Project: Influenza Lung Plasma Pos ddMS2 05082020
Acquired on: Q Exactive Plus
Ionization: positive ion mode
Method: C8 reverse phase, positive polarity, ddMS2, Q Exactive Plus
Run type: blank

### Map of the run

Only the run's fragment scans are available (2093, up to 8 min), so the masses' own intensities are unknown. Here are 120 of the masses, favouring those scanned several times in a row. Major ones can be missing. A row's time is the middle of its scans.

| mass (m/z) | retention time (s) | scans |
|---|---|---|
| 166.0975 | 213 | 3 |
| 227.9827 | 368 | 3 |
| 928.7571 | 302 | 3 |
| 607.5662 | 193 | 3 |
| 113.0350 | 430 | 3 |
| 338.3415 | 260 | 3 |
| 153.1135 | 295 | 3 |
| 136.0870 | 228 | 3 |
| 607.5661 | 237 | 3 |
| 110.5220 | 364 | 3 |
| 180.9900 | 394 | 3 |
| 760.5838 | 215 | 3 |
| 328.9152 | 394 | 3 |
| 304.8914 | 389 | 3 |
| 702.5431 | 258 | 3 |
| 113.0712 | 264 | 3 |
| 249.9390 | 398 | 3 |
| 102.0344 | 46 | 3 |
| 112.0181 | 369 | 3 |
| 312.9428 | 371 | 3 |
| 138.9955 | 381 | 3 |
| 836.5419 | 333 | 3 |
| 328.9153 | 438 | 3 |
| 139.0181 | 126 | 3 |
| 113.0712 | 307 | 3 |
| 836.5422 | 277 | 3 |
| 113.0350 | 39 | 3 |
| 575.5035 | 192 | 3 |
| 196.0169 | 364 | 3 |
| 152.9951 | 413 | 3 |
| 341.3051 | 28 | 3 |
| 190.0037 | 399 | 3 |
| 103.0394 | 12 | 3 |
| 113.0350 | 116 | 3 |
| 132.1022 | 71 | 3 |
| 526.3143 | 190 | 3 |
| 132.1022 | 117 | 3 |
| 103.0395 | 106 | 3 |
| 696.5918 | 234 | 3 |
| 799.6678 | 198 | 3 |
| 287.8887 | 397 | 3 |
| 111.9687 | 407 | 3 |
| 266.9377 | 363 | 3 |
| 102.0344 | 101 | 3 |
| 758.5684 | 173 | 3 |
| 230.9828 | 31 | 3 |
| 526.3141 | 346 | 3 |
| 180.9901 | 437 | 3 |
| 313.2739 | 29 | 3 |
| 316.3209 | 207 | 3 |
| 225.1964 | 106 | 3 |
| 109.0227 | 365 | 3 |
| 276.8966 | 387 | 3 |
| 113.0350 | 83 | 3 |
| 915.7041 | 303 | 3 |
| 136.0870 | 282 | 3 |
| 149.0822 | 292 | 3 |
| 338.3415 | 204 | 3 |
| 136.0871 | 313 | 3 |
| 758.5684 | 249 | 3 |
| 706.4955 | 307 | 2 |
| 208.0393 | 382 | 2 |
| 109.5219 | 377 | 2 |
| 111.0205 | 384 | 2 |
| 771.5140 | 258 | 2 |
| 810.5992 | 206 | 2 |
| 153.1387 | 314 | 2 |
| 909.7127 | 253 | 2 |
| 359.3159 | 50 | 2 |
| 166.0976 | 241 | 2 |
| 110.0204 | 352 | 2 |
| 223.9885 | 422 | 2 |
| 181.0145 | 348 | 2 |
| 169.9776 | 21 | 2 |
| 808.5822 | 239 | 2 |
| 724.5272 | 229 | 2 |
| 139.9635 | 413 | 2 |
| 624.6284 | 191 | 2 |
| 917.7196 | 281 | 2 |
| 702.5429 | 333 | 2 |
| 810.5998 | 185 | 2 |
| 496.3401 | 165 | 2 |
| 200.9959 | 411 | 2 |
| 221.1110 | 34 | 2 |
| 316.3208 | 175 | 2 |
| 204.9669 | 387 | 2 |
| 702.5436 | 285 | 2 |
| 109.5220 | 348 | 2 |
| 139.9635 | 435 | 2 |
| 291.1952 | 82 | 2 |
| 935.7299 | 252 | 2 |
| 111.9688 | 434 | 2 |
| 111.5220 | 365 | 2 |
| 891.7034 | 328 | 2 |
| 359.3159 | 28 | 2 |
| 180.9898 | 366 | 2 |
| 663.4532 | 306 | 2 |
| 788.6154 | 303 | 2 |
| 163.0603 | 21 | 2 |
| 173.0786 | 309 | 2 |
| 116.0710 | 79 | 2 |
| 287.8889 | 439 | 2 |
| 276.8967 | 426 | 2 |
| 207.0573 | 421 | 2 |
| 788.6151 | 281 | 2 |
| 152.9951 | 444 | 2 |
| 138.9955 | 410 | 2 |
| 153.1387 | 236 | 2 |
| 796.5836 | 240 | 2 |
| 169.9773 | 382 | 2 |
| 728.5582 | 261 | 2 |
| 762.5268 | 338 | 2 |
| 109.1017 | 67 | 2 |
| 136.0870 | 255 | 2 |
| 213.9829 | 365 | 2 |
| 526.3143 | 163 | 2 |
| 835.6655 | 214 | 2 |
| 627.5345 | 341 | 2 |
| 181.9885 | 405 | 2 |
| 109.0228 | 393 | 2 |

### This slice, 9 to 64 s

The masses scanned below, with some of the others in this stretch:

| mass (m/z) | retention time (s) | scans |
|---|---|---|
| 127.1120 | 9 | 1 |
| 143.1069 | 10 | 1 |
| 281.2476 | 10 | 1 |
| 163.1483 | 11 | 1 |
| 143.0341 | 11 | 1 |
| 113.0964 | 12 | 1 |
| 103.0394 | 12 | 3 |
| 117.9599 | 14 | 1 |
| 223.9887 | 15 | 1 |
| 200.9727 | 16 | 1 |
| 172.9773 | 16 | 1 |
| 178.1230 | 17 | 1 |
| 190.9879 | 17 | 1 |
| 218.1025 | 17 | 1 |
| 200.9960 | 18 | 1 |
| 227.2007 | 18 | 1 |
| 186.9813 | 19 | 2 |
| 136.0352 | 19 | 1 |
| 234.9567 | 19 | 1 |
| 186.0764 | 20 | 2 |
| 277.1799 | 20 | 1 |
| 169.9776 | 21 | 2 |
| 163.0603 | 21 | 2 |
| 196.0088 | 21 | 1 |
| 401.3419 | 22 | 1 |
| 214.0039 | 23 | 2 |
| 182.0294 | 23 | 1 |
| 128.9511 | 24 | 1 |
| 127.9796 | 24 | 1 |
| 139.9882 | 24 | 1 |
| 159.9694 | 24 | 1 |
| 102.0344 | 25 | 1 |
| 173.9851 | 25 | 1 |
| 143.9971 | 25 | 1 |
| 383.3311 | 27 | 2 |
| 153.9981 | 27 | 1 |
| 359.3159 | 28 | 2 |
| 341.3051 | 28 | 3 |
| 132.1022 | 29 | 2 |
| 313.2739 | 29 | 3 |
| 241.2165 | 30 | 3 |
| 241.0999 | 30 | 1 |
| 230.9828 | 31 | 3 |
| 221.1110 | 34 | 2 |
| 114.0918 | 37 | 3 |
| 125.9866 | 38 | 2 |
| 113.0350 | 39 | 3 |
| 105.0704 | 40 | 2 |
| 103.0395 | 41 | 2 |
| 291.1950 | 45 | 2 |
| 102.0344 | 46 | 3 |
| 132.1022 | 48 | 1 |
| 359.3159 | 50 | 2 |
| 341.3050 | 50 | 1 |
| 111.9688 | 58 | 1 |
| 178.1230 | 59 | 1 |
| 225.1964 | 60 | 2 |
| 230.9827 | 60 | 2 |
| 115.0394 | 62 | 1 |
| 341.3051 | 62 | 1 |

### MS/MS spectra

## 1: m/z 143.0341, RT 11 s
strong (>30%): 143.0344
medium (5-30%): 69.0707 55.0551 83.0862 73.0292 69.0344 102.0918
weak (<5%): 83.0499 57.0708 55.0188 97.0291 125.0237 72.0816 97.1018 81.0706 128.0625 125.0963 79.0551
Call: C6H7O4+; most likely C6H6O4 as [M+H]+. No structure assigned.

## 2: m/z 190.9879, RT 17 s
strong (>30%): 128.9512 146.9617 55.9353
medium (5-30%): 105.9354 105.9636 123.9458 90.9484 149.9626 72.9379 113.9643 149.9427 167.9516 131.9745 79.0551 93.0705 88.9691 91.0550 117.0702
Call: Reads as inorganic or metal-containing ion. Confidence 0.80.

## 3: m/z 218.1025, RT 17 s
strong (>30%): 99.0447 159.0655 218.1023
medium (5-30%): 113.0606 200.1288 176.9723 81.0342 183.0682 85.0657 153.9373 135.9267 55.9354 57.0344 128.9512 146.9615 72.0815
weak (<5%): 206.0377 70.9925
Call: Best ion formula, uncertain: C9H16NO5+. Another ion of the same compound would help confirm this. Confidence 0.54.
Annotated peaks:
  57.0344 C3H5O+
  72.0815 C4H10N+
  81.0342 C5H5O+
  85.0657 C5H9O+
  99.0447 C5H7O2+
  113.0606 C6H9O2+
  159.0655 C7H11O4+ (loss of C2H5NO)
  218.1023 C9H16NO5+ (precursor)

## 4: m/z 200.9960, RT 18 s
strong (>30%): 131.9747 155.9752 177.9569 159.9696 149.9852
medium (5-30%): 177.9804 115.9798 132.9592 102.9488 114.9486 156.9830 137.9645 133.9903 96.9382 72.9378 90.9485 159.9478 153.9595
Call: Reads as inorganic or metal-containing ion. Confidence 0.80.

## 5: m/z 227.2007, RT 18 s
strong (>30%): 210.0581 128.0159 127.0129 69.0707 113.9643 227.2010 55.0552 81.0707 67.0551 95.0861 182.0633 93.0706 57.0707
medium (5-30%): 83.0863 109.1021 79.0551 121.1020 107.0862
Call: The ion is C14H27O2+. Confidence 0.99.
Annotated peaks:
  55.0552 C4H7+
  57.0707 C4H9+
  67.0551 C5H7+
  69.0707 C5H9+
  79.0551 C6H7+
  81.0707 C6H9+
  83.0863 C6H11+
  93.0706 C7H9+
  95.0861 C7H11+
  107.0862 C8H11+
  109.1021 C8H13+
  121.1020 C9H13+
  227.2010 C14H27O2+ (precursor)

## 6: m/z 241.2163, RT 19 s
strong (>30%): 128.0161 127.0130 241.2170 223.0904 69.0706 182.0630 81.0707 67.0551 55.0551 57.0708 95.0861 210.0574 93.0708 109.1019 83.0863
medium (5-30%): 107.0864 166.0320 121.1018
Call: The ion is C15H29O2+.

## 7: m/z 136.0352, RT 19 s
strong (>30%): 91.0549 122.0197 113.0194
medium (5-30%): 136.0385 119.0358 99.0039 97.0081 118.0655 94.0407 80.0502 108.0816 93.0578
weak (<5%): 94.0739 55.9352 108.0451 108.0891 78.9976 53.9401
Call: Low-mass fragments fit 91.0549 C7H7+.

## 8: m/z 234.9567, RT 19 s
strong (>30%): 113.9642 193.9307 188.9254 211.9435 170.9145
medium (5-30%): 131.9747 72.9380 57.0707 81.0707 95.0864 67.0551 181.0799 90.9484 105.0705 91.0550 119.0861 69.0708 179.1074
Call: Reads as inorganic or metal-containing ion. Confidence 0.80.

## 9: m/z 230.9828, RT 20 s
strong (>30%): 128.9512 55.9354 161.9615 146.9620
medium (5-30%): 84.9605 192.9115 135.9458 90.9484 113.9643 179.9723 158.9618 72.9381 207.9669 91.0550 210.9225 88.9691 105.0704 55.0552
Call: Reads as inorganic or metal-containing ion. Confidence 0.80.

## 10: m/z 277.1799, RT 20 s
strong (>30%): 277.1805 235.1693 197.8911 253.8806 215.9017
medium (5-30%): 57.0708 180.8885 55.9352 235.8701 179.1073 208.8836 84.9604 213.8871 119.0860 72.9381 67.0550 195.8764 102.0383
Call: Best ion formula, uncertain: C17H25O3+.

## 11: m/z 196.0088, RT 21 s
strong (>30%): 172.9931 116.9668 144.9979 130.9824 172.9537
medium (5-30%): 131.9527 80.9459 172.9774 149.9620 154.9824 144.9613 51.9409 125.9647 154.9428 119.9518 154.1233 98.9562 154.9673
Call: Reads as inorganic or metal-containing ion. Confidence 0.80.

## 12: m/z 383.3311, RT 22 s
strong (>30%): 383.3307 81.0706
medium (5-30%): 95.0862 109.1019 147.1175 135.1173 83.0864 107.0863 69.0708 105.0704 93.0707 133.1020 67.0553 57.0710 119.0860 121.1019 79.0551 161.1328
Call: Candidate ion formulas, none certain: C27H43O+, score 0.89. Under C27H43O+: assigned ions: 161.1328 C12H17+, 147.1175 C11H15+, 135.1173 C10H15+, 133.1020 C10H13+, 121.1019 C9H13+, 119.0860 C9H11+, 109.1019 C8H13+, 107.0863 C8H11+, 105.0704 C8H9+, 95.0862 C7H11+, 93.0707 C7H9+, 83.0864 C6H11+, 81.0706 C6H9+, 79.0551 C6H7+, 69.0708 C5H9+, 67.0553 C5H7+, 57.0710 C4H9+.

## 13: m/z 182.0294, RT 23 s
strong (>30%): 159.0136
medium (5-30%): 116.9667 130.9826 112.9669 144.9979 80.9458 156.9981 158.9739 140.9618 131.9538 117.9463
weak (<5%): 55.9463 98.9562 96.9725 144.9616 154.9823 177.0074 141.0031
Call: Reads as inorganic or metal-containing ion. Confidence 0.80.

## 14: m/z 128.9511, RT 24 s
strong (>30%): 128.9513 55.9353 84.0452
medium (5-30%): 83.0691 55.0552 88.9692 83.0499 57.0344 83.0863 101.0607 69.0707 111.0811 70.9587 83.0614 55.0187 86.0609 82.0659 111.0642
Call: Best ion formula, uncertain: C2H3Cl2O2+. Some main peaks are unassigned, so the spectrum may be mixed.

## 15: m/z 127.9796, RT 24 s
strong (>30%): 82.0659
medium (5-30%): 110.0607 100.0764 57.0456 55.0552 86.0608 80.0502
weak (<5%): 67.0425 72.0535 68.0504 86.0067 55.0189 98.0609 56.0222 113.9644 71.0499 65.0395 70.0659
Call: Not annotated.

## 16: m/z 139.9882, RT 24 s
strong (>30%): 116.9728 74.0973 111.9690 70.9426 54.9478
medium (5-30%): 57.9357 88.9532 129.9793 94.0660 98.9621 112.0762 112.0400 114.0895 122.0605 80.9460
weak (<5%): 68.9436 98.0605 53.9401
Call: Reads as inorganic or metal-containing ion. Confidence 0.80.

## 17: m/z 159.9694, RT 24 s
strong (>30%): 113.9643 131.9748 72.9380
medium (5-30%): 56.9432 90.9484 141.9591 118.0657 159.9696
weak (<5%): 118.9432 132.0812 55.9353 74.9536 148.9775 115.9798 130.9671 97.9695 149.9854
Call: Reads as inorganic or metal-containing ion. Confidence 0.80.

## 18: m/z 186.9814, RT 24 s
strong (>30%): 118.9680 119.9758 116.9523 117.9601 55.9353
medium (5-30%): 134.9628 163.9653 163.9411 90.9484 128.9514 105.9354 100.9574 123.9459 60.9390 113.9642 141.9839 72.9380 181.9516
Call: Reads as inorganic or metal-containing ion. Confidence 0.80.

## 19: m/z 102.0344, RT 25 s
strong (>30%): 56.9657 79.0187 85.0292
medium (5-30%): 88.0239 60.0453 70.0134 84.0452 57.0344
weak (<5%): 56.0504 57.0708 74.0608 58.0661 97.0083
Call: Unassigned.

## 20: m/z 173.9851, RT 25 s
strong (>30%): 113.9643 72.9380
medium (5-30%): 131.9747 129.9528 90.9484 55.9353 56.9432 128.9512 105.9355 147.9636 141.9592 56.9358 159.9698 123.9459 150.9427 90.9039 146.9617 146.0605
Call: Reads as inorganic or metal-containing ion. Confidence 0.80.

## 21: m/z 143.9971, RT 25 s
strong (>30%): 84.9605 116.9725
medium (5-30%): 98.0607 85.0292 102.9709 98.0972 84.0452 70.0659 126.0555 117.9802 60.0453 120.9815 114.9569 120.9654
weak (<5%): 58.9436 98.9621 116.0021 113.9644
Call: Reads as inorganic or metal-containing ion. A better scan would help confirm this. Confidence 0.78.

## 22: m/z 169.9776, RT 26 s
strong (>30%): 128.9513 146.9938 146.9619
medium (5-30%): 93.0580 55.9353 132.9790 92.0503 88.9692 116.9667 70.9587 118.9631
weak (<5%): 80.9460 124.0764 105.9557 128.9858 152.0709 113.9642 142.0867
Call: Reads as inorganic or metal-containing ion. Confidence 0.80.

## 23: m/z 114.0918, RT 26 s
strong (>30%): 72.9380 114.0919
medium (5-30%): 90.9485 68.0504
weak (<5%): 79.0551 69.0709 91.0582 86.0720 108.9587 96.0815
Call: Best ion formula, uncertain: C6H12NO+. Some main peaks are unassigned, so the spectrum may be mixed.

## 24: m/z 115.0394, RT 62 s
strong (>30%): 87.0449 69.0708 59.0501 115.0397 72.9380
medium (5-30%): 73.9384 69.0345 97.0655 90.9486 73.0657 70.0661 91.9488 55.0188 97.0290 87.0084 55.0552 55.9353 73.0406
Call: Neutral losses: H2O to 97.0290, CO to 87.0449, CH2O2 to 69.0345, C2H4O2 to 55.0188. Low-mass fragments fit 97.0290 C5H5O2+, 87.0449 C4H7O2+, 87.0084 C3H3O3+, 73.0406 C2H5N2O+, 69.0345 C4H5O+, 59.0501 C3H7O+, 55.0552 C4H7+, 55.0188 C3H3O+.

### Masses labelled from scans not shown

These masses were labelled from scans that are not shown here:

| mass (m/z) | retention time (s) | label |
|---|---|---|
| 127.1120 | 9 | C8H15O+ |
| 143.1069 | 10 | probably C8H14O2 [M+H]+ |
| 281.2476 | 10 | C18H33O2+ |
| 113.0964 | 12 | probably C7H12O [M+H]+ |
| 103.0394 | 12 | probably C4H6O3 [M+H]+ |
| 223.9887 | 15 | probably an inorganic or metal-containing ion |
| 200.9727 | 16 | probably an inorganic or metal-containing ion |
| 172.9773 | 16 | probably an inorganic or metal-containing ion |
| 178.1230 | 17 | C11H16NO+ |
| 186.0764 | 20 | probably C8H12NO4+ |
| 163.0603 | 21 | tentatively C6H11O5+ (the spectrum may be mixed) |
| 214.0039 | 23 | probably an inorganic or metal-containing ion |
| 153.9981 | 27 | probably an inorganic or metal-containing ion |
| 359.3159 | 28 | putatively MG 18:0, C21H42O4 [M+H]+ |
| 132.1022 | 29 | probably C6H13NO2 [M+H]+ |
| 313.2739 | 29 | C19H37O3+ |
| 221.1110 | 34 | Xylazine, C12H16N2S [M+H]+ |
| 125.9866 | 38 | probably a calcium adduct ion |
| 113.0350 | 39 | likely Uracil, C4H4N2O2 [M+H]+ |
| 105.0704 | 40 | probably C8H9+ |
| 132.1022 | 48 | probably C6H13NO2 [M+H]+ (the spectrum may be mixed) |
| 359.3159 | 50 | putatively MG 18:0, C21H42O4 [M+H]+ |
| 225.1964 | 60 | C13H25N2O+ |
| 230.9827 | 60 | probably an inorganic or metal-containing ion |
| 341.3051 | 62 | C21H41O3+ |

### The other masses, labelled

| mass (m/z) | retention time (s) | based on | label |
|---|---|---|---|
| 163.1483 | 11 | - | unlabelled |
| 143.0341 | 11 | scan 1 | probably C6H6O4 [M+H]+ |
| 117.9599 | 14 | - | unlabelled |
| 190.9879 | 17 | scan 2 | probably an inorganic or metal-containing ion |
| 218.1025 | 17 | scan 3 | tentatively C9H16NO5+ |
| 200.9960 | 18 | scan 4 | probably an inorganic or metal-containing ion |
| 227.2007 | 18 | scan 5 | C14H27O2+ |
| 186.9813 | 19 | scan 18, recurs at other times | probably an inorganic or metal-containing ion (perhaps background, or a peak's tail) |
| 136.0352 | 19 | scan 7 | unlabelled |
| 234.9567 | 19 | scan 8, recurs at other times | probably an inorganic or metal-containing ion (perhaps background, or a peak's tail) |
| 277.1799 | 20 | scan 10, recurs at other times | tentatively C17H25O3+ (perhaps background, or a peak's tail) |
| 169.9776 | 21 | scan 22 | probably an inorganic or metal-containing ion |
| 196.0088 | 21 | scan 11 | probably an inorganic or metal-containing ion |
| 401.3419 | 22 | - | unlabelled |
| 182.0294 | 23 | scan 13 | probably an inorganic or metal-containing ion |
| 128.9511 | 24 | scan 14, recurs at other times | tentatively C2H3Cl2O2+ (the spectrum may be mixed) (perhaps background, or a peak's tail) |
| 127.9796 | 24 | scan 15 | unlabelled |
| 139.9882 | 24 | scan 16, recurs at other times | probably an inorganic or metal-containing ion (perhaps background, or a peak's tail) |
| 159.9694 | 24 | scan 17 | probably an inorganic or metal-containing ion |
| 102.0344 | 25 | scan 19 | unlabelled |
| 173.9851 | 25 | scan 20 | probably an inorganic or metal-containing ion |
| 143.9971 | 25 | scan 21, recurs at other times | probably an inorganic or metal-containing ion (perhaps background, or a peak's tail) |
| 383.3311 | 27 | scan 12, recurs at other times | unlabelled (perhaps background, or a peak's tail) |
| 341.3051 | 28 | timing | probably [M+H-H2O]+ of the molecule that gives 359.3159 (putatively MG 18:0) |
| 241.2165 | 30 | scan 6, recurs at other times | probably C15H29O2+ (perhaps background, or a peak's tail) |
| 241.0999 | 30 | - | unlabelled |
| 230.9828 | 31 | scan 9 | probably an inorganic or metal-containing ion |
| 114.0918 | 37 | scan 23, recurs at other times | tentatively C6H12NO+ (the spectrum may be mixed) (perhaps background, or a peak's tail) |
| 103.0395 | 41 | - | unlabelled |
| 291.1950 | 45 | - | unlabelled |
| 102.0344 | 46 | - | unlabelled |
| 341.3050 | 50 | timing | probably [M+H-H2O]+ of the molecule that gives 359.3159 (putatively MG 18:0) |
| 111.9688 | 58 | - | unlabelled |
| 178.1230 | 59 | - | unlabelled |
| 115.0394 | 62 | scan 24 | unlabelled |

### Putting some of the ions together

- At 28 s, 2 masses probably come from one molecule, putatively MG 18:0 (C21H42O4): 359.3159 [M+H]+ and 341.3051 [M+H-H2O]+.
- At 50 s, 2 masses probably come from one molecule, putatively MG 18:0 (C21H42O4): 359.3159 [M+H]+ and 341.3050 [M+H-H2O]+.